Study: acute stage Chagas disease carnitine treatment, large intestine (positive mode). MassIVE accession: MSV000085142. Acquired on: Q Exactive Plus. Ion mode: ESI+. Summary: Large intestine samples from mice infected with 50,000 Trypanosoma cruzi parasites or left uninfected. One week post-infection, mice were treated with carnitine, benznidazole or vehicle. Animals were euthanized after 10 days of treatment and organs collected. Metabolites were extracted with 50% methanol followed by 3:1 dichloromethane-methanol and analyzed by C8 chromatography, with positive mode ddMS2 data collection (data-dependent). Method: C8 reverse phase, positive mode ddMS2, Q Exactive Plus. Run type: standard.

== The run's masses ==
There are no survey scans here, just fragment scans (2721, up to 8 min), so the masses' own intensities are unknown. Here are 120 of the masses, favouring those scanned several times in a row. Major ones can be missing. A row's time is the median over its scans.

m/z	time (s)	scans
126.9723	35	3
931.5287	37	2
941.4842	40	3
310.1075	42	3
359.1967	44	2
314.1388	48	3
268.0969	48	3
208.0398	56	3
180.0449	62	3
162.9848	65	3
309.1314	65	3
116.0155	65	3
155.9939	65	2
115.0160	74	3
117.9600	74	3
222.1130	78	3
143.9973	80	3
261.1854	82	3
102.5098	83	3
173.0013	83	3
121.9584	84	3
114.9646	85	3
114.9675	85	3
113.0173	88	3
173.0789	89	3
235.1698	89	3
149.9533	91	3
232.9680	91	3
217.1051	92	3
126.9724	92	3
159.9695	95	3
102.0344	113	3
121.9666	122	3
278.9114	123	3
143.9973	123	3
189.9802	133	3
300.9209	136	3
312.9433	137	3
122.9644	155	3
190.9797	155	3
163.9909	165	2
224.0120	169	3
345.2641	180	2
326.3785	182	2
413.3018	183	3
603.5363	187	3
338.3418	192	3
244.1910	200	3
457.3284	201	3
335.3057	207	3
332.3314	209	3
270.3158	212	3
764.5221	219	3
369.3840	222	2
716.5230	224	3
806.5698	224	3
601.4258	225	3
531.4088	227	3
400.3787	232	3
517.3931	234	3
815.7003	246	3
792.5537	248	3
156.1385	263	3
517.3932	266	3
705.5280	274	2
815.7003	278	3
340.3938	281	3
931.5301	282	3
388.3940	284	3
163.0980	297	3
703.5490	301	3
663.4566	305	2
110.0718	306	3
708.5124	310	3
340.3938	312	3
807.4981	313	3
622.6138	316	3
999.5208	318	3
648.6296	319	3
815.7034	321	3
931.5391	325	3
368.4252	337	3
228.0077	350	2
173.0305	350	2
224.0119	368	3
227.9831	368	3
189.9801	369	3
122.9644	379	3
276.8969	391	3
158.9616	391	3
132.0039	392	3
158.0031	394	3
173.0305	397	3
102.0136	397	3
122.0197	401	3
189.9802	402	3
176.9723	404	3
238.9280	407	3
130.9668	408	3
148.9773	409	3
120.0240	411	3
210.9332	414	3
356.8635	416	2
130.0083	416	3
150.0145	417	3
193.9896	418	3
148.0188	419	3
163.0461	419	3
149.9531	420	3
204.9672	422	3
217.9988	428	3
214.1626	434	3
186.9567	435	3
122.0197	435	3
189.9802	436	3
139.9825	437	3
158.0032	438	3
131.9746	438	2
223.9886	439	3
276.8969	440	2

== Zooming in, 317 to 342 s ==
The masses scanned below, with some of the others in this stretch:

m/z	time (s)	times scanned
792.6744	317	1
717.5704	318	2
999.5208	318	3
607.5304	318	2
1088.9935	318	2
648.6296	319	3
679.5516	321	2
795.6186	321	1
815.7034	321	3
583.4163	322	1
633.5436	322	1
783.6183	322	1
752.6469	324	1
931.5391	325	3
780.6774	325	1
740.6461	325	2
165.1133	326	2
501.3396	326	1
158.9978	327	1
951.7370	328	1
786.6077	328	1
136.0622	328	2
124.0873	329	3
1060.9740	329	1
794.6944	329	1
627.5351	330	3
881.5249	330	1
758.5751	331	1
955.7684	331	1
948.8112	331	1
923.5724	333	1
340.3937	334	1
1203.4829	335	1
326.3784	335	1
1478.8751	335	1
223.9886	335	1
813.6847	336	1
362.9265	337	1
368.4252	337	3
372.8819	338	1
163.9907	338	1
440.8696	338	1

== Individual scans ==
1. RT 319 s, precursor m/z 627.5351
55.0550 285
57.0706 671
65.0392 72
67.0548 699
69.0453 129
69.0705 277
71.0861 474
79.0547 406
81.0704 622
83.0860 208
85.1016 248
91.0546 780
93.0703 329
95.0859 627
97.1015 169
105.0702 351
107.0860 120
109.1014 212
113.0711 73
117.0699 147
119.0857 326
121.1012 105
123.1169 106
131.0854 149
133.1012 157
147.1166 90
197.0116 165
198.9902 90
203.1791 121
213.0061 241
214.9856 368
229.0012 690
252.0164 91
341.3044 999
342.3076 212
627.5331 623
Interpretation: Ion formula probably C41H71O4+. Estimated probability 0.58.
Peak assignments:
- 55.0550: C4H7+
- 57.0706: C4H9+
- 65.0392: C5H5+
- 67.0548: C5H7+
- 69.0705: C5H9+
- 71.0861: C5H11+
- 79.0547: C6H7+
- 81.0704: C6H9+
- 83.0860: C6H11+
- 85.1016: C6H13+
- 91.0546: C7H7+
- 93.0703: C7H9+
- 95.0859: C7H11+
- 97.1015: C7H13+
- 105.0702: C8H9+
- 107.0860: C8H11+
- 109.1014: C8H13+
- 117.0699: C9H9+
- 119.0857: C9H11+
- 121.1012: C9H13+
- 123.1169: C9H15+
- 131.0854: C10H11+
- 133.1012: C10H13+
- 147.1166: C11H15+
- 203.1791: C15H23+
- 341.3044: C21H41O3+
- 627.5331: C41H71O4+ (precursor)

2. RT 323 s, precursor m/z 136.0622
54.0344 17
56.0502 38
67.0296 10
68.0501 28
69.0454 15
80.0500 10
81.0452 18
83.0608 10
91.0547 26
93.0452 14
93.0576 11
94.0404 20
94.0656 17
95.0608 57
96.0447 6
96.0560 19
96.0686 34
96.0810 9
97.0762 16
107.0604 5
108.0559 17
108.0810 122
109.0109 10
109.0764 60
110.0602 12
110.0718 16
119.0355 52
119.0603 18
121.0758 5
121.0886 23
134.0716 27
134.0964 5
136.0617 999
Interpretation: Ion formula C5H6N5+; adduct and structure open.

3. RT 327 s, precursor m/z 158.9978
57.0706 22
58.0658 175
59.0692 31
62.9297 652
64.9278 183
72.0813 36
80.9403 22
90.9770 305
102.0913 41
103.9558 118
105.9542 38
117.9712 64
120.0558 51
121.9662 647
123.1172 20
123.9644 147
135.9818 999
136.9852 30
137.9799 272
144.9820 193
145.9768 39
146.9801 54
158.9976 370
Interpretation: Likely inorganic or metal-containing ion. Estimated probability 0.80.

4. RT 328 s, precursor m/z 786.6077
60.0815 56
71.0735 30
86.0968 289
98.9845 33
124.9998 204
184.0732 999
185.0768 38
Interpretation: By mass alone: 86.0968 C5H12N+, 60.0815 C3H10N+.

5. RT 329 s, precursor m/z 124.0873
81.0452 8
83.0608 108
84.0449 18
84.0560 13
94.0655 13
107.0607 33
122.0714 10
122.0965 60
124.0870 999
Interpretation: Ion formula C6H10N3+; adduct and structure open. Estimated probability 0.99. Likely class: Diazines.
Peak assignments:
- 81.0452: C4H5N2+ (loss of C2H5N)
- 83.0608: C4H7N2+ (loss of C2H3N)
- 84.0560: C3H6N3+ (loss of C3H4)
- 107.0607: C6H7N2+ (loss of NH3)
- 124.0870: C6H10N3+ (precursor)

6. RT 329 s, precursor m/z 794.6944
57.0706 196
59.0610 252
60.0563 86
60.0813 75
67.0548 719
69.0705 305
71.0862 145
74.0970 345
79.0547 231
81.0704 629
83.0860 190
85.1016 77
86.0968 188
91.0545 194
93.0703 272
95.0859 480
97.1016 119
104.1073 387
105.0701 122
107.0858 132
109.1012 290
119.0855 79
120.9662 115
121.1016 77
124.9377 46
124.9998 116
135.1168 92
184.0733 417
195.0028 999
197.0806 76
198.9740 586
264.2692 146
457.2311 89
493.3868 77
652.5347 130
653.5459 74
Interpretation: By mass alone: 135.1168 C10H15+, 121.1016 C9H13+, 119.0855 C9H11+, 109.1012 C8H13+, 107.0858 C8H11+, 105.0701 C8H9+, 104.1073 C5H14NO+, 97.1016 C7H13+, 95.0859 C7H11+, 93.0703 C7H9+, 91.0545 C7H7+, 86.0968 C5H12N+, 85.1016 C6H13+, 83.0860 C6H11+, 81.0704 C6H9+, 79.0547 C6H7+, 74.0970 C4H12N+, 71.0862 C5H11+, 69.0705 C5H9+, 67.0548 C5H7+, 60.0813 C3H10N+, 59.0610 C2H7N2+, 57.0706 C4H9+.

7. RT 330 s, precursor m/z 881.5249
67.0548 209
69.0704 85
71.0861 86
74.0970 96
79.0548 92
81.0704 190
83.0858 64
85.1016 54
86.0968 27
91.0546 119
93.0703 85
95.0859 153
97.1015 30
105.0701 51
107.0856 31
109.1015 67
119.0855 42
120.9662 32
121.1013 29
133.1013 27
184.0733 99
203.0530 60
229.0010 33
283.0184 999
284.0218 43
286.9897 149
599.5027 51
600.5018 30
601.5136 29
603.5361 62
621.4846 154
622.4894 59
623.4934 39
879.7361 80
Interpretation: By mass alone: 109.1015 C8H13+, 105.0701 C8H9+, 95.0859 C7H11+, 93.0703 C7H9+, 91.0546 C7H7+, 85.1016 C6H13+, 83.0858 C6H11+, 81.0704 C6H9+, 79.0548 C6H7+, 74.0970 C4H12N+, 71.0861 C5H11+, 69.0704 C5H9+, 67.0548 C5H7+.

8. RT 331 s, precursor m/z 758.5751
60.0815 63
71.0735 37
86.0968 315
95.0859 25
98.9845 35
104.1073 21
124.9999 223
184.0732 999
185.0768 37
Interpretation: By mass alone: 86.0968 C5H12N+, 60.0815 C3H10N+.

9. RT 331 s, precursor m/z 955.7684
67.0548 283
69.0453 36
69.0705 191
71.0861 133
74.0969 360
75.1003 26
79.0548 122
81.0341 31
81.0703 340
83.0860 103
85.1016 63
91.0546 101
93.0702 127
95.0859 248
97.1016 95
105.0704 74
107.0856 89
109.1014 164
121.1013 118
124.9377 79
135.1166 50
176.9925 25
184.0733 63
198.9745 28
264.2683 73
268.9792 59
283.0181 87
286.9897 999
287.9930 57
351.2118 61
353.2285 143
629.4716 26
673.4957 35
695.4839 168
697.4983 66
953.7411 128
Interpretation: By mass alone: 135.1166 C10H15+, 121.1013 C9H13+, 109.1014 C8H13+, 107.0856 C8H11+, 105.0704 C8H9+, 97.1016 C7H13+, 95.0859 C7H11+, 93.0702 C7H9+, 91.0546 C7H7+, 85.1016 C6H13+, 83.0860 C6H11+, 81.0703 C6H9+, 79.0548 C6H7+, 74.0969 C4H12N+, 71.0861 C5H11+, 69.0705 C5H9+, 67.0548 C5H7+.

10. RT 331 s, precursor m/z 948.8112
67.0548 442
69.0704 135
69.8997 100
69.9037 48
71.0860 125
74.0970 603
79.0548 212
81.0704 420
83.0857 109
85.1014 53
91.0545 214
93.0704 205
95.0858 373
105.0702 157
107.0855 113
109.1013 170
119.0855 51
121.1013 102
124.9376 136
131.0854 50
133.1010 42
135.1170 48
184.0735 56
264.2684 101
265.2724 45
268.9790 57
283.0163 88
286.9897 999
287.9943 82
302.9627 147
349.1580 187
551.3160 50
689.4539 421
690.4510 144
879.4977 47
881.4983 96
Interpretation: By mass alone: 131.0854 C10H11+, 121.1013 C9H13+, 119.0855 C9H11+, 109.1013 C8H13+, 107.0855 C8H11+, 105.0702 C8H9+, 95.0858 C7H11+, 93.0704 C7H9+, 91.0545 C7H7+, 85.1014 C6H13+, 83.0857 C6H11+, 81.0704 C6H9+, 79.0548 C6H7+, 74.0970 C4H12N+, 71.0860 C5H11+, 69.0704 C5H9+, 67.0548 C5H7+.

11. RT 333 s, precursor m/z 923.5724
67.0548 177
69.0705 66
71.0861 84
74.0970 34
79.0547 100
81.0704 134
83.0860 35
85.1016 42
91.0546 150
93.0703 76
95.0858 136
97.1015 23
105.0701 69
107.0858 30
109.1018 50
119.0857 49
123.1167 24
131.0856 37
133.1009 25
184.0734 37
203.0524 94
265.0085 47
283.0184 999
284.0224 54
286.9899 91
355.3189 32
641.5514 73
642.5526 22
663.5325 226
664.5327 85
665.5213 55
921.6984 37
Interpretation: By mass alone: 105.0701 C8H9+, 95.0858 C7H11+, 93.0703 C7H9+, 91.0546 C7H7+, 81.0704 C6H9+, 79.0547 C6H7+, 71.0861 C5H11+, 69.0705 C5H9+, 67.0548 C5H7+.

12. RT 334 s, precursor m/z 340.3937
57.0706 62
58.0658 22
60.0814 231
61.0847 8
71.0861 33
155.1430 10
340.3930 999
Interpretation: Likely formula C23H50N ([M]+, ion C23H50N+). Estimated probability 0.70. Likely class: Organonitrogen compounds.
Peak assignments:
- 57.0706: C4H9+
- 58.0658: C3H8N+
- 60.0814: C3H10N+
- 71.0861: C5H11+
- 340.3930: C23H50N+ (precursor)

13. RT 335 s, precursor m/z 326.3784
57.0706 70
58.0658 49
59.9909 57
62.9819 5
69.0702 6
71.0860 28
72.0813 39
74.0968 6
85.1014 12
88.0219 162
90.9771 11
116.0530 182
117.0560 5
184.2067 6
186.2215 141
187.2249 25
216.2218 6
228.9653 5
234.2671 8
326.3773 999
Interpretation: Ion formula probably C22H48N+. This spectrum alone may not be enough to confirm it.

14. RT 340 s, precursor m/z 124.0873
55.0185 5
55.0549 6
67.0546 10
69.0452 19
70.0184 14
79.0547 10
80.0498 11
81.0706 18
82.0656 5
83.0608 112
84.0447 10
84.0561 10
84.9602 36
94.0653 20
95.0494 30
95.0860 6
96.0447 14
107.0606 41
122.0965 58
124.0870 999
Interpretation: Ion formula C6H10N3+; adduct and structure open.

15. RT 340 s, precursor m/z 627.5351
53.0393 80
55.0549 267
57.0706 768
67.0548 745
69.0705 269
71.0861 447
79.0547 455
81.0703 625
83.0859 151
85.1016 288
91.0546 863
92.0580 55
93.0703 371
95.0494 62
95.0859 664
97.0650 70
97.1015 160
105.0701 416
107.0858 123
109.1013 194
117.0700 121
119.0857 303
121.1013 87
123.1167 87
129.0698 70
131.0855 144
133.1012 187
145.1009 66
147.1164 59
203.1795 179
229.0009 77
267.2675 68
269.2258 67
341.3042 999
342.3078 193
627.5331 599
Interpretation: Ion formula probably C41H71O4+. Estimated probability 0.51.
Peak assignments:
- 53.0393: C4H5+
- 55.0549: C4H7+
- 57.0706: C4H9+
- 67.0548: C5H7+
- 69.0705: C5H9+
- 71.0861: C5H11+
- 79.0547: C6H7+
- 81.0703: C6H9+
- 83.0859: C6H11+
- 85.1016: C6H13+
- 91.0546: C7H7+
- 93.0703: C7H9+
- 95.0494: C6H7O+
- 95.0859: C7H11+
- 97.0650: C6H9O+
- 97.1015: C7H13+
- 105.0701: C8H9+
- 107.0858: C8H11+
- 109.1013: C8H13+
- 117.0700: C9H9+
- 119.0857: C9H11+
- 121.1013: C9H13+
- 123.1167: C9H15+
- 129.0698: C10H9+
- 131.0855: C10H11+
- 133.1012: C10H13+
- 145.1009: C11H13+
- 147.1164: C11H15+
- 203.1795: C15H23+
- 269.2258: C20H29+
- 627.5331: C41H71O4+ (precursor)

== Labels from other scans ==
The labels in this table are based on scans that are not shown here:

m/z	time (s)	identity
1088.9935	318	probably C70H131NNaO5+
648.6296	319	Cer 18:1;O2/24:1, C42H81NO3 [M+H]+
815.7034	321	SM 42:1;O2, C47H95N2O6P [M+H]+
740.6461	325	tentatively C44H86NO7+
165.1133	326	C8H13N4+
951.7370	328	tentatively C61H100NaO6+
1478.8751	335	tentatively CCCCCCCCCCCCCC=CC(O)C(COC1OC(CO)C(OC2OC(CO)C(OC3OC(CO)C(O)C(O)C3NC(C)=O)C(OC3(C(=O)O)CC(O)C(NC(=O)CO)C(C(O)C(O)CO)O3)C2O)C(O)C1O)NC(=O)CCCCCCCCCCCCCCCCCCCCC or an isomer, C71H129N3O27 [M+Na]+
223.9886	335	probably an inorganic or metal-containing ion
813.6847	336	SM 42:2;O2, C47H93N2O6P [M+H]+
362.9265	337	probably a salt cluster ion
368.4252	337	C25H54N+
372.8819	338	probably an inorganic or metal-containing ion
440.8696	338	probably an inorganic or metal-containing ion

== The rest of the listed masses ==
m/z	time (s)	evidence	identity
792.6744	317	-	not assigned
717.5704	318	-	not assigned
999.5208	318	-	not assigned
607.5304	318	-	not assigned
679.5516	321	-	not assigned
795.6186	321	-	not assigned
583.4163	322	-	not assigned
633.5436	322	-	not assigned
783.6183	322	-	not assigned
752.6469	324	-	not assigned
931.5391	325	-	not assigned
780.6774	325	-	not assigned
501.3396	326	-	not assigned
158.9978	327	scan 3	probably an inorganic or metal-containing ion
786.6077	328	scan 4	not assigned
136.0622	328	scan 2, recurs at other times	probably C5H6N5+ (perhaps background, or a peak's tail)
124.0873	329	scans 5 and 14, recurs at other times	C6H10N3+ (perhaps background, or a peak's tail)
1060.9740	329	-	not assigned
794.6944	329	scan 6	not assigned
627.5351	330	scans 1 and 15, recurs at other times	tentatively C41H71O4+ (perhaps background, or a peak's tail)
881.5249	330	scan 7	not assigned
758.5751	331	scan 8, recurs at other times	not assigned (perhaps background, or a peak's tail)
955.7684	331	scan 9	not assigned
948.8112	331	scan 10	not assigned
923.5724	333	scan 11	not assigned
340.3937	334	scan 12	probably C23H50N [M]+
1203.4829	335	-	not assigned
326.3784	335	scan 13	tentatively C22H48N+
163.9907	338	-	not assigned